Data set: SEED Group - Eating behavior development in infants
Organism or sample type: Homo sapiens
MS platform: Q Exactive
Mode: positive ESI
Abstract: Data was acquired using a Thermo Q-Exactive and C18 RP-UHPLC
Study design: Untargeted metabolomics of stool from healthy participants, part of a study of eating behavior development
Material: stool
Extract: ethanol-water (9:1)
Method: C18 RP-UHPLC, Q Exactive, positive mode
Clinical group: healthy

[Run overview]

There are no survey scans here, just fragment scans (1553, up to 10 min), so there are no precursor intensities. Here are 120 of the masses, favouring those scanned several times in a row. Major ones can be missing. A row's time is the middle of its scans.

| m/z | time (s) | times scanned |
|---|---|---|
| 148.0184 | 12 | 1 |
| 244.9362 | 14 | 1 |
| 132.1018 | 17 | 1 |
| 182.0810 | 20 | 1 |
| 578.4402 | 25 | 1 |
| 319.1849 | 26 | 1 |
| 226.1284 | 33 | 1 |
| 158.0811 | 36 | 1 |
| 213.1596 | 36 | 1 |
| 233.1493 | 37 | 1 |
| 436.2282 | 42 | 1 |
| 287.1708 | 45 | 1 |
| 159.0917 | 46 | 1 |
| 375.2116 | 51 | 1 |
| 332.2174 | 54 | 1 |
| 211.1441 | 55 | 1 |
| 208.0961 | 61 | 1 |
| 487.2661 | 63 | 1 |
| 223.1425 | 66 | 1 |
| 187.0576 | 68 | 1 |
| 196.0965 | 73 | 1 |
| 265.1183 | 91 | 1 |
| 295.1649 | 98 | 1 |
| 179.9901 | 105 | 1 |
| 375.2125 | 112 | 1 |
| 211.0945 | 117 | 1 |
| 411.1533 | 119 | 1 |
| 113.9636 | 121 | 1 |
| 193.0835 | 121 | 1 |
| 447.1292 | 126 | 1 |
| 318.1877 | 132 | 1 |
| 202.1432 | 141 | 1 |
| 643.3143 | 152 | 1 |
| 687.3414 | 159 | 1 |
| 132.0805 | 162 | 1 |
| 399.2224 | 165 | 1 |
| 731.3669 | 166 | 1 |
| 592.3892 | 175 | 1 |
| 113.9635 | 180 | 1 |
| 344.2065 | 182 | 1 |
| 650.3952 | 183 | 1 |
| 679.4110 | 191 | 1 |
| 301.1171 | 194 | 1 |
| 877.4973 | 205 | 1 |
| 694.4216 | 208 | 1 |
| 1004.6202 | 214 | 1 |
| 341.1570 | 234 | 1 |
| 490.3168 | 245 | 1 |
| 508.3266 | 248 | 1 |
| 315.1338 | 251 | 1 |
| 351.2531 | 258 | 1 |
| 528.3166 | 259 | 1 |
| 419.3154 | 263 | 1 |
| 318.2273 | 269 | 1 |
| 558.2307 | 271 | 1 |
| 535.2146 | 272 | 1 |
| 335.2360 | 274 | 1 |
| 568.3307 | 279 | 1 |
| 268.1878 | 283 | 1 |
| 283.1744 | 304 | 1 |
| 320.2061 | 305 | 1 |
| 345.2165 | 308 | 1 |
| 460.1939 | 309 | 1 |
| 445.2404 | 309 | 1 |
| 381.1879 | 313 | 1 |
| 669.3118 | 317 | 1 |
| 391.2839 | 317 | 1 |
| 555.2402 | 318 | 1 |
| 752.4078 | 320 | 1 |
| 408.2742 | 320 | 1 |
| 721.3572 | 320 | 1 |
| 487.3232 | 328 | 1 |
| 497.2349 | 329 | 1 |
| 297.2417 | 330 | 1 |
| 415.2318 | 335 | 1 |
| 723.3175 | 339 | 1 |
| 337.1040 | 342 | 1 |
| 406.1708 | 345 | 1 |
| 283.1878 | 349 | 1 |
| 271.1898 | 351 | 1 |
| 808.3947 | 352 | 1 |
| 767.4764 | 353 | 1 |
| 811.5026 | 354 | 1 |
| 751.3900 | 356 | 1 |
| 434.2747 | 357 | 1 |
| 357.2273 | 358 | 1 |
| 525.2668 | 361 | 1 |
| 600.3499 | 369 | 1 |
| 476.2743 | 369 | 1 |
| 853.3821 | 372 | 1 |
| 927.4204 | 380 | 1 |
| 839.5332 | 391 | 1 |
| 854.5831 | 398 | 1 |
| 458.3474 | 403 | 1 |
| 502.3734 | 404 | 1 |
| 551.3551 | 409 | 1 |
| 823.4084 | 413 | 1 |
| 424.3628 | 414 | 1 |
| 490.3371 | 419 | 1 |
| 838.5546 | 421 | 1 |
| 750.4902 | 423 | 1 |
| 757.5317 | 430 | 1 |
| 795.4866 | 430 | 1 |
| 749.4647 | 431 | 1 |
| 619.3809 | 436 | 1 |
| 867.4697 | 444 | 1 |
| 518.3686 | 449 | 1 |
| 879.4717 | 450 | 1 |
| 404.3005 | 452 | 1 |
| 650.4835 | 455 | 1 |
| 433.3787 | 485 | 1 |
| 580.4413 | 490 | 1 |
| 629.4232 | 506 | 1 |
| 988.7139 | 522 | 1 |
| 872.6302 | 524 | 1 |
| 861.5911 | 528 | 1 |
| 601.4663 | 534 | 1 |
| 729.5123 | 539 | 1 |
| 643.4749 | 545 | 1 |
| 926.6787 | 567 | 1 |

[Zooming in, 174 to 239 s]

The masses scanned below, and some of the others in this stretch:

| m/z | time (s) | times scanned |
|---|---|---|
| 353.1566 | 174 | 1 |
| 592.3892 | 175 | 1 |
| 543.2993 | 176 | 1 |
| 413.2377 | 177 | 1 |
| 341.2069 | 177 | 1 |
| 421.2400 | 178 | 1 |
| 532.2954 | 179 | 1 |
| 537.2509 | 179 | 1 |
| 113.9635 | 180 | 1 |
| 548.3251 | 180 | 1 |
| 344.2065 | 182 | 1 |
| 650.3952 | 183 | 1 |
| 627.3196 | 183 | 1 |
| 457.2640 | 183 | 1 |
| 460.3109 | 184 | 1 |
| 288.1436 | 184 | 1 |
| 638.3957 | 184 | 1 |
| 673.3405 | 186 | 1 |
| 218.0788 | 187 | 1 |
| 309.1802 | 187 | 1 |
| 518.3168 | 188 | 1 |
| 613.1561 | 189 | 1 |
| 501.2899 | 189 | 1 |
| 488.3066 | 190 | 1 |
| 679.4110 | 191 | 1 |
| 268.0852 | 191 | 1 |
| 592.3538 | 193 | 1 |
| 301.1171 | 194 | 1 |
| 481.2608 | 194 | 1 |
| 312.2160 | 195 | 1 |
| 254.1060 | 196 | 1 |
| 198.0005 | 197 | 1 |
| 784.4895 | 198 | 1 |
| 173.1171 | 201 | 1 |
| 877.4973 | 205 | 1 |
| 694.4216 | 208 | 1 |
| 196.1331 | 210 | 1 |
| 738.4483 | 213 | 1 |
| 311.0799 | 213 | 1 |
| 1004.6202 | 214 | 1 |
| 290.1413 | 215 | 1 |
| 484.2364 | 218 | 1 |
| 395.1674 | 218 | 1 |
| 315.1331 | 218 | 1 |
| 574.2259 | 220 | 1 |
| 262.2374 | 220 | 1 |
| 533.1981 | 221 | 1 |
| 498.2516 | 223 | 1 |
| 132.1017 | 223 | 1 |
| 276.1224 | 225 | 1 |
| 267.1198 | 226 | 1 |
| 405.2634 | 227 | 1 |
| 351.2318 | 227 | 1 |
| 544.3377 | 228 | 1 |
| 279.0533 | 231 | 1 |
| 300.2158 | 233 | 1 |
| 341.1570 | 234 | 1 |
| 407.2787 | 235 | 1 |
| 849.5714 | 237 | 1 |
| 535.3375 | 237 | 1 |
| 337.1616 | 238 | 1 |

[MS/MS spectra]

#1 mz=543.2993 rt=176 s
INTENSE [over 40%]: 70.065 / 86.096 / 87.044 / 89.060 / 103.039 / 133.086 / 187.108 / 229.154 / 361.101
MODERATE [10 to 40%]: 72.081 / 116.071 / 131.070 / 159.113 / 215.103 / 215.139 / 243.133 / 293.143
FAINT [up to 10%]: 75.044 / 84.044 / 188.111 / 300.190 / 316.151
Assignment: Low-mass fragments fit 159.113 C7H15N2O2+, 131.070 C6H11O3+, 116.071 C5H10NO2+, 103.039 C4H7O3+, 89.060 C4H9O2+, 87.044 C4H7O2+, 86.096 C5H12N+, 84.044 C4H6NO+, 75.044 C3H7O2+, 72.081 C4H10N+, 70.065 C4H8N+. Commonly read as 89.060 (polyethylene glycol unit), 86.096 (leucine or isoleucine immonium), 70.065 (proline immonium), though other structures fit.

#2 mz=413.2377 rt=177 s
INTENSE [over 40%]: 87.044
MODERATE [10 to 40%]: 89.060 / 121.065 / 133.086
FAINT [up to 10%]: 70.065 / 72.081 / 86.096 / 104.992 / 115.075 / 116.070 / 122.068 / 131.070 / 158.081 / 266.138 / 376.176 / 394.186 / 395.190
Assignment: Likely formula C18H36O10 ([M+H]+, ion C18H37O10+). Confidence 0.93.
Structure candidates for C18H36O10 [M+H]+, most likely first: CC(=O)OCCOCCOCCOCCOCCOCCOCCOCCO (in silico), p=0.15 | OCCOCCOCCOC=COCCOCCOCCOCCOCCO, p=0.08 | COC(=O)CCOCCOCCOCCOCCOCCOCCOCCO, p=0.07 | something else, p=0.70
Fragment ions: 87.044 C4H7O2+ | 89.060 C4H9O2+ | 121.065 C8H9O+

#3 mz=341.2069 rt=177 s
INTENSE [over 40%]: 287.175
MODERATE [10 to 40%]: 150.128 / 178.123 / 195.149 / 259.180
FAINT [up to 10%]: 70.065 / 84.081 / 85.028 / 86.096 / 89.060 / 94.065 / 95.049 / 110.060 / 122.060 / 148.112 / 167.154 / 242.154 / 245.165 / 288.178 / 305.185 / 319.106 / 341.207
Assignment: Formula candidates: C17H29N2O5+, score 0.43. Neutral losses: 3 H2O to 287.175, C6H10O4 to 195.149. Low-mass fragments fit 150.128 C10H16N+, 95.049 C6H7O+, 86.096 C5H12N+.

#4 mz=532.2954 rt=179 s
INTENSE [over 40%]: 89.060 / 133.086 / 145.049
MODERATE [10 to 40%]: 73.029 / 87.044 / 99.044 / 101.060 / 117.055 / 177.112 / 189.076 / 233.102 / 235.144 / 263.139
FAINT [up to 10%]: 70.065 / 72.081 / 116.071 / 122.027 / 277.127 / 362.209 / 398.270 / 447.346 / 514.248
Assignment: Likely formula C22H42O13 ([M+NH4]+, ion C22H46NO13+). Confidence 0.95.
Structure candidates for C22H42O13 [M+NH4]+, most likely first: O=C(O)CCC(=O)OCCOCCOCCOCCOCCOCCOCCOCCOCCO (in silico), p=0.16 | something else, p=0.84
Fragment ions: 73.029 C3H5O2+ | 87.044 C4H7O2+ | 89.060 C4H9O2+ | 99.044 C5H7O2+ | 101.060 C5H9O2+ | 117.055 C5H9O3+ | 145.049 C6H9O4+ | 177.112 C8H17O4+ | 189.076 C8H13O5+ | 233.102 C10H17O6+ | 277.127 C12H21O7+

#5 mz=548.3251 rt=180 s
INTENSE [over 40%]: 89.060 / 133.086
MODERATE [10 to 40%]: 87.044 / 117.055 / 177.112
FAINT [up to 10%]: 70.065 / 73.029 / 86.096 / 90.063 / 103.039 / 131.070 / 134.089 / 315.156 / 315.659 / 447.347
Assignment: Likely formula C23H46O13 ([M+NH4]+, ion C23H50NO13+). Confidence 0.95. Class: Carboxylic acids and derivatives.
Structure candidates for C23H46O13 [M+NH4]+, most likely first: O=C(O)CCOCCOCCOCCOCCOCCOCCOCCOCCOCCOCCO, p=0.20 | COC(=O)COCCOCCOCCOCCOCCOCCOCCOCCOCCOCCO, p=0.12 | O=COCCOCCOCCOCCOCCOCCOCCOCCOCCOCCOCCO (in silico), p=0.11 | something else, p=0.57
Fragment ions: 73.029 C3H5O2+ | 87.044 C4H7O2+ | 89.060 C4H9O2+ | 117.055 C5H9O3+ | 177.112 C8H17O4+

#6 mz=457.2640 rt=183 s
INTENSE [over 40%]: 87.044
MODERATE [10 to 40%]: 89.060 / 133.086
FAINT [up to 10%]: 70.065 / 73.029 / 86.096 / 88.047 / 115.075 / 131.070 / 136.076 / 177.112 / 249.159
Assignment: The ion is C20H41O11+. Confidence 0.96. Class: Organooxygen compounds.
Fragment ions: 87.044 C4H7O2+ | 89.060 C4H9O2+ | 115.075 C6H11O2+

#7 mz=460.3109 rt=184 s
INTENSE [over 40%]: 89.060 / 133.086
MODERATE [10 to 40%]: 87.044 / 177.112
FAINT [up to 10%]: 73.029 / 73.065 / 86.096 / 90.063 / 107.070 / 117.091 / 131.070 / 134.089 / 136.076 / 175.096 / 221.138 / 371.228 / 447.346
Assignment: Likely formula C20H42O10 ([M+NH4]+, ion C20H46NO10+). Confidence 0.95. Class: Organooxygen compounds.
Structure candidates for C20H42O10 [M+NH4]+, most likely first: OCCOCCOCCOCCOCCCCOCCOCCOCCOCCO, p=0.48 | PEG-10EO, CCOCCOCCOCCOCCOCCOCCOCCOCCOCCO, p=0.08 | something else, p=0.44
Fragment ions: 73.029 C3H5O2+ | 73.065 C4H9O+ | 87.044 C4H7O2+ | 89.060 C4H9O2+ | 177.112 C8H17O4+ | 371.228 C16H35O9+ (loss of C4H11NO)

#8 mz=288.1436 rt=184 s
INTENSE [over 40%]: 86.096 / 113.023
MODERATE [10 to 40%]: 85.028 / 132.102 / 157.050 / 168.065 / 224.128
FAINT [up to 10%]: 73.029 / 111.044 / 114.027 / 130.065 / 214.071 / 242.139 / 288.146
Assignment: Likely formula C13H21NO6 ([M+H]+, ion C13H22NO6+). Confidence 0.97. Class: Carboxylic acids and derivatives.
Fragment ions: 85.028 C4H5O2+ | 86.096 C5H12N+ | 113.023 C5H5O3+ (loss of C8H17NO3) | 130.065 C9H8N+ | 132.102 C6H14NO2+ (loss of C7H8O4) | 157.050 C7H9O4+ (loss of C6H13NO2) | 168.065 C8H10NO3+ (loss of C5H12O3) | 224.128 C12H18NO3+ (loss of CH2O2 + H2O) | 288.146 C13H22NO6+ precursor

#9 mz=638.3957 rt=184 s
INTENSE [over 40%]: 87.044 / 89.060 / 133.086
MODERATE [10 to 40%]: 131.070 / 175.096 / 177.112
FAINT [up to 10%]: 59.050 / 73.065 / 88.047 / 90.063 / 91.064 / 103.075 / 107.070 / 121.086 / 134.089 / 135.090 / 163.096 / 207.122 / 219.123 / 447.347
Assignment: Likely formula C27H56O15 ([M+NH4]+, ion C27H60NO15+). Confidence 0.72.
Fragment ions: 59.050 C3H7O+ | 87.044 C4H7O2+ | 89.060 C4H9O2+ | 103.075 C5H11O2+ | 131.070 C6H11O3+ | 175.096 C8H15O4+ | 177.112 C8H17O4+

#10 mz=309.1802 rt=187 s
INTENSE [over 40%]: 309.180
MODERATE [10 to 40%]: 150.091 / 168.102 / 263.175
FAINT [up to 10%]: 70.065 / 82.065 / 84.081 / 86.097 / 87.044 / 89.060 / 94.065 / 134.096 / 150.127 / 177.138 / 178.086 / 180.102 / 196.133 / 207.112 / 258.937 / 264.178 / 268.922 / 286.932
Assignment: Ion formula probably C16H25N2O4+. Confidence 0.78. Class: Carboxylic acids and derivatives.
Fragment ions: 70.065 C4H8N+ | 82.065 C5H8N+ | 84.081 C5H10N+ | 86.097 C5H12N+ | 87.044 C4H7O2+ | 94.065 C6H8N+ | 134.096 C9H12N+ (loss of C7H13NO4) | 150.091 C9H12NO+ (loss of C7H13NO3) | 150.127 C10H16N+ (loss of C6H9NO4) | 168.102 C9H14NO2+ (loss of C7H11NO2) | 177.138 C11H17N2+ (loss of C5H8O4) | 178.086 C10H12NO2+ (loss of C6H13NO2) | 180.102 C10H14NO2+ (loss of C6H11NO2) | 196.133 C11H18NO2+ (loss of C5H7NO2) | 207.112 C11H15N2O2+ (loss of C5H10O2) | 263.175 C15H23N2O2+ (loss of CH2O2) | 309.180 C16H25N2O4+ precursor

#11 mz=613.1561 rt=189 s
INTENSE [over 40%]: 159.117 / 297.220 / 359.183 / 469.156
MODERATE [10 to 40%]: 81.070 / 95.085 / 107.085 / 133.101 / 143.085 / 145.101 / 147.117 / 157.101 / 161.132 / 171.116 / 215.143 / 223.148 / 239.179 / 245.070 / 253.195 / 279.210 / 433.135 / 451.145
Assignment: Formula candidates: C21H34NaO19+, score 0.08. Low-mass fragments fit 171.116 C13H15+, 161.132 C12H17+, 159.117 C12H15+, 157.101 C12H13+, 147.117 C11H15+, 145.101 C11H13+, 143.085 C11H11+, 107.085 C8H11+, 95.085 C7H11+, 81.070 C6H9+.

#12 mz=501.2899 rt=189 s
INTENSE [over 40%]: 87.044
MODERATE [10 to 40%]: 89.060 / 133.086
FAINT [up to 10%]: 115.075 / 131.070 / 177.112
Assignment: The ion is C22H45O12+. Confidence 0.95.
Fragment ions: 87.044 C4H7O2+ | 89.060 C4H9O2+ | 115.075 C6H11O2+

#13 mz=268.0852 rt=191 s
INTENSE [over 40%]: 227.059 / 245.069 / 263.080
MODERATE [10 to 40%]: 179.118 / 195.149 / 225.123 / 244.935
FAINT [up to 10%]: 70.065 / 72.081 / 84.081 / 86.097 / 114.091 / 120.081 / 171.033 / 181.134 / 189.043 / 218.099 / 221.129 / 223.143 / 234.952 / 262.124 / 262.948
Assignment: Low-mass fragments fit 120.081 C8H10N+, 114.091 C6H12NO+, 86.097 C5H12N+, 84.081 C5H10N+, 72.081 C4H10N+, 70.065 C4H8N+.

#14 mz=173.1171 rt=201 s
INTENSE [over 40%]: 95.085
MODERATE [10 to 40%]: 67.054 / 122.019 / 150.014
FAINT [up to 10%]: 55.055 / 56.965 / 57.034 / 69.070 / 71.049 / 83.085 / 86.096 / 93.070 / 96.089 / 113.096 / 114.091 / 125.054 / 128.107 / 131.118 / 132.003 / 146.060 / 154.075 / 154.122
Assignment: Likely formula C9H16O3 ([M+H]+, ion C9H17O3+). Confidence 0.83.
Structure candidates for C9H16O3 [M+H]+, most likely first: [(2S,3S,4S)-2,3-dimethyloxan-4-yl] acetate, CC(=O)OC1CCOC(C)C1C, p=0.05 | methyl 4-hydroxy-1-methylcyclohexane-1-carboxylate, COC(=O)C1(C)CCC(O)CC1, p=0.03 | (5,6-dimethyloxan-3-yl) acetate, CC(=O)OC1COC(C)C(C)C1, p=0.03 | something else, p=0.89
Fragment ions: 55.055 C4H7+ (loss of C5H10O3) | 67.054 C5H7+ (loss of C4H10O3) | 69.070 C5H9+ (loss of C4H8O3) | 71.049 C4H7O+ (loss of C5H10O2) | 93.070 C7H9+ | 95.085 C7H11+ (loss of C2H6O3) | 113.096 C7H13O+ (loss of C2H4O2)

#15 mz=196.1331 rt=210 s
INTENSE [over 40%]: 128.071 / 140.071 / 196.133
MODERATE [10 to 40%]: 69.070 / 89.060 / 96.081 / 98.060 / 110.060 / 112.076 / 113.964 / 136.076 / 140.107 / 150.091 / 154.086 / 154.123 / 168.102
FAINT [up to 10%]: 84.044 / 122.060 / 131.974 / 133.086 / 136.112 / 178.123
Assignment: The ion is C11H18NO2+. Confidence 0.98.
Fragment ions: 69.070 C5H9+ (loss of C6H9NO2) | 84.044 C4H6NO+ (loss of C7H12O) | 96.081 C6H10N+ (loss of C5H8O2) | 98.060 C5H8NO+ (loss of C6H10O) | 110.060 C6H8NO+ (loss of C5H10O) | 112.076 C6H10NO+ (loss of C5H8O) | 122.060 C7H8NO+ (loss of C4H10O) | 128.071 C6H10NO2+ (loss of C5H8) | 136.076 C8H10NO+ (loss of C3H8O) | 136.112 C9H14N+ (loss of C2H4O2) | 140.071 C7H10NO2+ (loss of C4H8) | 140.107 C8H14NO+ (loss of C3H4O) | 150.091 C9H12NO+ (loss of C2H6O) | 154.086 C8H12NO2+ (loss of C3H6) | 154.123 C9H16NO+ (loss of C2H2O) | 168.102 C9H14NO2+ (loss of C2H4) | 178.123 C11H16NO+ (loss of H2O) | 196.133 C11H18NO2+ precursor

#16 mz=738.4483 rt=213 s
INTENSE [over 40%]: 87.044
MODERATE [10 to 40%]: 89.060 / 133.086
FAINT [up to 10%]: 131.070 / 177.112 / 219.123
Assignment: Likely formula C32H64O17 ([M+NH4]+, ion C32H68NO17+). Confidence 0.96. Class: Organooxygen compounds.
Structure candidates for C32H64O17 [M+NH4]+, most likely first: CC(=O)OCCOCCOCCOCCOCCOCCOCCOCCOCCOCCOCCOCCOCCOCCOCCO, p=0.44 | something else, p=0.56
Fragment ions: 87.044 C4H7O2+ | 89.060 C4H9O2+ | 131.070 C6H11O3+

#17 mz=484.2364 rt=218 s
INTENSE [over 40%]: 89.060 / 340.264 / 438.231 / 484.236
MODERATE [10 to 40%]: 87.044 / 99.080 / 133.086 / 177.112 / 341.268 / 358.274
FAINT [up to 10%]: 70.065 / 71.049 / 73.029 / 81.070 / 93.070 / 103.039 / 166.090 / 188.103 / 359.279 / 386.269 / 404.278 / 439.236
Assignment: Ion formula probably C24H38NO7S+. Confidence 0.82.
Fragment ions: 70.065 C4H8N+ | 71.049 C4H7O+ | 73.029 C3H5O2+ | 81.070 C6H9+ | 87.044 C4H7O2+ | 93.070 C7H9+ | 99.080 C6H11O+ | 103.039 C4H7O3+ | 166.090 C6H16NO2S+ | 340.264 C23H34NO+ (loss of CH4O6S) | 358.274 C23H36NO2+ (loss of CH2O5S) | 386.269 C24H36NO3+ (loss of H2O4S) | 404.278 C24H38NO4+ (loss of SO3) | 438.231 C23H36NO5S+ (loss of CH2O2) | 484.236 C24H38NO7S+ precursor

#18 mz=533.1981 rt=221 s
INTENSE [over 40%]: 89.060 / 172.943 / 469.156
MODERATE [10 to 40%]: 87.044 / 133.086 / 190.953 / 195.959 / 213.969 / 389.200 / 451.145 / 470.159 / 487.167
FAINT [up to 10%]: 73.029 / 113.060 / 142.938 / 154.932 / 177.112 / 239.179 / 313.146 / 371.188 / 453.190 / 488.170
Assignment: Low-mass fragments fit 113.060 C6H9O2+, 89.060 C4H9O2+, 87.044 C4H7O2+, 73.029 C3H5O2+. Commonly read as 89.060 (polyethylene glycol unit), though other structures fit.

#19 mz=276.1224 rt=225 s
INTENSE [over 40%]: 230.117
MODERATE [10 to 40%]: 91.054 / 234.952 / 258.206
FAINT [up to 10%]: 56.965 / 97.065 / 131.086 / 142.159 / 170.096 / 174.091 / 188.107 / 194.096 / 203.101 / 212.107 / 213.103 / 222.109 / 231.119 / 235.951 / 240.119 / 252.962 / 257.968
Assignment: Likely formula C15H17NO4 ([M+H]+, ion C15H18NO4+). Confidence 0.70.
Fragment ions: 91.054 C7H7+ (loss of C8H11NO4) | 188.107 C12H14NO+ (loss of C3H4O3) | 194.096 C14H12N+ | 212.107 C14H14NO+ (loss of CH2O2 + H2O) | 230.117 C14H16NO2+ (loss of CH2O2)

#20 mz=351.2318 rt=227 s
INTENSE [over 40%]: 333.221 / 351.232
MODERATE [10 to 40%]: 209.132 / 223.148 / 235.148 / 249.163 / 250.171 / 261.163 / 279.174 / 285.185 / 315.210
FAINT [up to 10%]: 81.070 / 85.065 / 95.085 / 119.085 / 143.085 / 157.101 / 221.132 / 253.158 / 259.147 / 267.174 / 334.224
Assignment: The ion is C24H31O2+. Confidence 0.99.
Fragment ions: 81.070 C6H9+ | 85.065 C5H9O+ | 95.085 C7H11+ | 119.085 C9H11+ | 143.085 C11H11+ | 157.101 C12H13+ (loss of C12H18O2) | 209.132 C16H17+ (loss of C8H14O2) | 221.132 C17H17+ (loss of C7H14O2) | 223.148 C17H19+ (loss of C7H12O2) | 235.148 C18H19+ (loss of C6H12O2) | 249.163 C19H21+ (loss of C5H10O2) | 250.171 C19H22+• | 253.158 C18H21O+ (loss of C6H10O) | 261.163 C20H21+ (loss of C4H10O2) | 267.174 C19H23O+ (loss of C5H8O) | 279.174 C20H23O+ (loss of C4H8O) | 285.185 C19H25O2+ (loss of C5H6) | 315.210 C24H27+ (loss of 2 H2O) | 333.221 C24H29O+ (loss of H2O) | 351.232 C24H31O2+ precursor

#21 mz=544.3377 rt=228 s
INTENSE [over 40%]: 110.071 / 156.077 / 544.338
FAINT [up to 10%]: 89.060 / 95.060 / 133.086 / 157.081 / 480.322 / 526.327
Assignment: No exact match. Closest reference: His-HDCA, CC(CCC(=O)NC(Cc1c[nH]cn1)C(=O)O)C1CCC2C3CC(O)C4CC(O)CCC4(C)C3CCC12C ([M+H]+ 530.3588), shifted by +13.9793 (+O -H2). Formula C30H45N3O6, [M+H]+. Suggests CH2 oxidized to a carbonyl.
Fragment ions: 95.060 C5H7N2+ | 110.071 C5H8N3+ | 156.077 C6H10N3O2+ | 480.322 C29H42N3O3+ (loss of CH2O2 + H2O) | 526.327 C30H44N3O5+ (loss of H2O) | 544.338 C30H46N3O6+ precursor

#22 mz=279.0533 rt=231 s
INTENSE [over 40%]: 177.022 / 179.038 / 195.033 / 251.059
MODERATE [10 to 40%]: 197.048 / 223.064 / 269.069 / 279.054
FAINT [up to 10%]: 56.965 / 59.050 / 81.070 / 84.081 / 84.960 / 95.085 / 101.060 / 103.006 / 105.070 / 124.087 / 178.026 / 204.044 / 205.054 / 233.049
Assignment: Probably not a sample metabolite as such: calcium adduct ion, CaC12H15O5+. Confidence 0.64.

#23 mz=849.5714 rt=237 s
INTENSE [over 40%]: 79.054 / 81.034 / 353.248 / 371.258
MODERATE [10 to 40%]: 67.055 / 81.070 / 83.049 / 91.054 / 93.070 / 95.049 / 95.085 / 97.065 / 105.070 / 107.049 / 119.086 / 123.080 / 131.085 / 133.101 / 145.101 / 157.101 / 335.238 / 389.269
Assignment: Ion formula probably C48H81O12+. A better scan would help confirm this. Confidence 0.76.
Fragment ions: 67.055 C5H7+ | 79.054 C6H7+ | 81.034 C5H5O+ | 81.070 C6H9+ | 83.049 C5H7O+ | 91.054 C7H7+ | 93.070 C7H9+ | 95.049 C6H7O+ | 95.085 C7H11+ | 97.065 C6H9O+ | 105.070 C8H9+ | 107.049 C7H7O+ | 119.086 C9H11+ | 123.080 C8H11O+ | 131.085 C10H11+ | 145.101 C11H13+ | 157.101 C12H13+ | 353.248 C24H33O2+ | 371.258 C24H35O3+ | 389.269 C24H37O4+

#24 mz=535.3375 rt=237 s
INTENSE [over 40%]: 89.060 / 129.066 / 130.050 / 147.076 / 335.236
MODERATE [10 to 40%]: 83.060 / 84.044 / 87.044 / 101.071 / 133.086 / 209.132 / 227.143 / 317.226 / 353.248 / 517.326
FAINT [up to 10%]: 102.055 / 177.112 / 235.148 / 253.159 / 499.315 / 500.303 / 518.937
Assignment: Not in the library, but it fragments like Gln-aMCA (CC(CCC(=O)NC(CCC(N)=O)C(=O)O)C1CCC2C3C(O)C(O)C4CC(O)CCC4(C)C3CCC12C) offset by -2.0157 = -H2. Likely C29H46N2O7, observed as [M+H]+. The scaffold is a hypothesis.
Fragment ions: 83.060 C4H7N2+ | 84.044 C4H6NO+ | 101.071 C4H9N2O+ | 102.055 C4H8NO2+ | 129.066 C5H9N2O2+ | 130.050 C5H8NO3+ | 147.076 C5H11N2O3+ | 209.132 C16H17+ | 227.143 C16H19O+ | 235.148 C18H19+ | 253.159 C18H21O+ | 353.248 C24H33O2+ (loss of C5H14N2O5) | 499.315 C29H43N2O5+ (loss of 2 H2O) | 517.326 C29H45N2O6+ (loss of H2O)

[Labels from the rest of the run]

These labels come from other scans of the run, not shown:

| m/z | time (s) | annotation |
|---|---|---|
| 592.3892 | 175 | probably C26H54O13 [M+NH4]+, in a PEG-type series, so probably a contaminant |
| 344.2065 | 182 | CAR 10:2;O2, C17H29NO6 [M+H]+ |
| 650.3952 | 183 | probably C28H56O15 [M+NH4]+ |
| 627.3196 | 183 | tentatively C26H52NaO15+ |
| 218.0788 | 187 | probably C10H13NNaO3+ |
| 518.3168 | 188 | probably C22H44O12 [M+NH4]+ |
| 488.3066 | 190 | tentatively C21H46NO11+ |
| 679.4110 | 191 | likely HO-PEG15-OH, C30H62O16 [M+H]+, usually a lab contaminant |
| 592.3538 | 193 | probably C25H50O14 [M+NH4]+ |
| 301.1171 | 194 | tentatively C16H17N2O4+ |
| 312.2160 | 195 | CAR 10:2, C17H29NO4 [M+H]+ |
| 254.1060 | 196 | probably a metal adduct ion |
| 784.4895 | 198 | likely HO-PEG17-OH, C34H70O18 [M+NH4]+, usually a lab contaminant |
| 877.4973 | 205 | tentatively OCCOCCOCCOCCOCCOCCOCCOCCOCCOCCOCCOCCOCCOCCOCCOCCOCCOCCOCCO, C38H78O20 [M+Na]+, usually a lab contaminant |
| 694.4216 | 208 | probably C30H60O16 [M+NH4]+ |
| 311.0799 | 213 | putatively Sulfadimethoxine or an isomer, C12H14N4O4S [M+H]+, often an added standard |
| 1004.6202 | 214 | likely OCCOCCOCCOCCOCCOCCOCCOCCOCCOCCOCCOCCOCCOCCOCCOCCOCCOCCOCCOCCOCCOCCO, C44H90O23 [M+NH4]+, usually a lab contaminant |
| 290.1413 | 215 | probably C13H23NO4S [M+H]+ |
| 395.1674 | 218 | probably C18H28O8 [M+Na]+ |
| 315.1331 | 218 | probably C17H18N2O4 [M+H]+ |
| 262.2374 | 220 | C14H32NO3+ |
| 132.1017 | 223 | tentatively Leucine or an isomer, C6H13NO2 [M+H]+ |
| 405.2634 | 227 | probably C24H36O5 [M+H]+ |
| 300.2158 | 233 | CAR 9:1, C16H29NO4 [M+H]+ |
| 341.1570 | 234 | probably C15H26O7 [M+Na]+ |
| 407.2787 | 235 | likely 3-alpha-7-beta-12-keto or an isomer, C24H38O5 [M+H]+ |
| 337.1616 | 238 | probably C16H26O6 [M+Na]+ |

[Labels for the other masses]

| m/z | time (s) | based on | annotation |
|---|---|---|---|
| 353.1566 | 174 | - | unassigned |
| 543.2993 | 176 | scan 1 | unassigned |
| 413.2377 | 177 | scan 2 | probably C18H36O10 [M+H]+ |
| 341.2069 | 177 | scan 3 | unassigned |
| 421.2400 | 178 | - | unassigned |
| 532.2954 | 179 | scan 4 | probably C22H42O13 [M+NH4]+ |
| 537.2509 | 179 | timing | probably [M+Na]+ of the molecule that gives 532.2954 (C22H42O13) |
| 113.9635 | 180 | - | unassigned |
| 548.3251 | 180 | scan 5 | probably C23H46O13 [M+NH4]+ |
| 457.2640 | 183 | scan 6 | C20H41O11+ |
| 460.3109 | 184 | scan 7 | probably C20H42O10 [M+NH4]+ |
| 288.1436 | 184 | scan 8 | probably C13H21NO6 [M+H]+ |
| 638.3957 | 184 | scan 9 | probably C27H56O15 [M+NH4]+, in a PEG-type series, so probably a contaminant |
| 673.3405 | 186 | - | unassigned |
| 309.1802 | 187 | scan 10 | tentatively C16H25N2O4+ |
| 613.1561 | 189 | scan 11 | unassigned |
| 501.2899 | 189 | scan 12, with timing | probably [M+H]+ of the molecule that gives 518.3168 (C22H44O12) |
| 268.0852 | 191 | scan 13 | unassigned |
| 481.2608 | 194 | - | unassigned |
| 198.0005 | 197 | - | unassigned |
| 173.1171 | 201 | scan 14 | probably C9H16O3 [M+H]+ |
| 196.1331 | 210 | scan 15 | C11H18NO2+ |
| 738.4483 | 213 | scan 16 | probably C32H64O17 [M+NH4]+ |
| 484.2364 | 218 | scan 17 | tentatively C24H38NO7S+ |
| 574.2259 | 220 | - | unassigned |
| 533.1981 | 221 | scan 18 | unassigned |
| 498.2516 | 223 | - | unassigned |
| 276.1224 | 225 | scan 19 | probably C15H17NO4 [M+H]+ |
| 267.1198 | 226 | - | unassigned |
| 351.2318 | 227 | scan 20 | C24H31O2+ |
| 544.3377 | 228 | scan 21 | probably C30H45N3O6 [M+H]+ |
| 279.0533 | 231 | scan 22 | probably a calcium adduct ion |
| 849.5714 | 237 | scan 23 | tentatively C48H81O12+ |
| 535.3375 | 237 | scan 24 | probably C29H46N2O7 [M+H]+ |

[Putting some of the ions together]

- At 179 s, 2 masses probably come from one molecule, C22H42O13: 532.2954 [M+NH4]+ and 537.2509 [M+Na]+.
- At 188 s, 2 masses probably come from one molecule, C22H44O12: 518.3168 [M+NH4]+ and 501.2899 [M+H]+.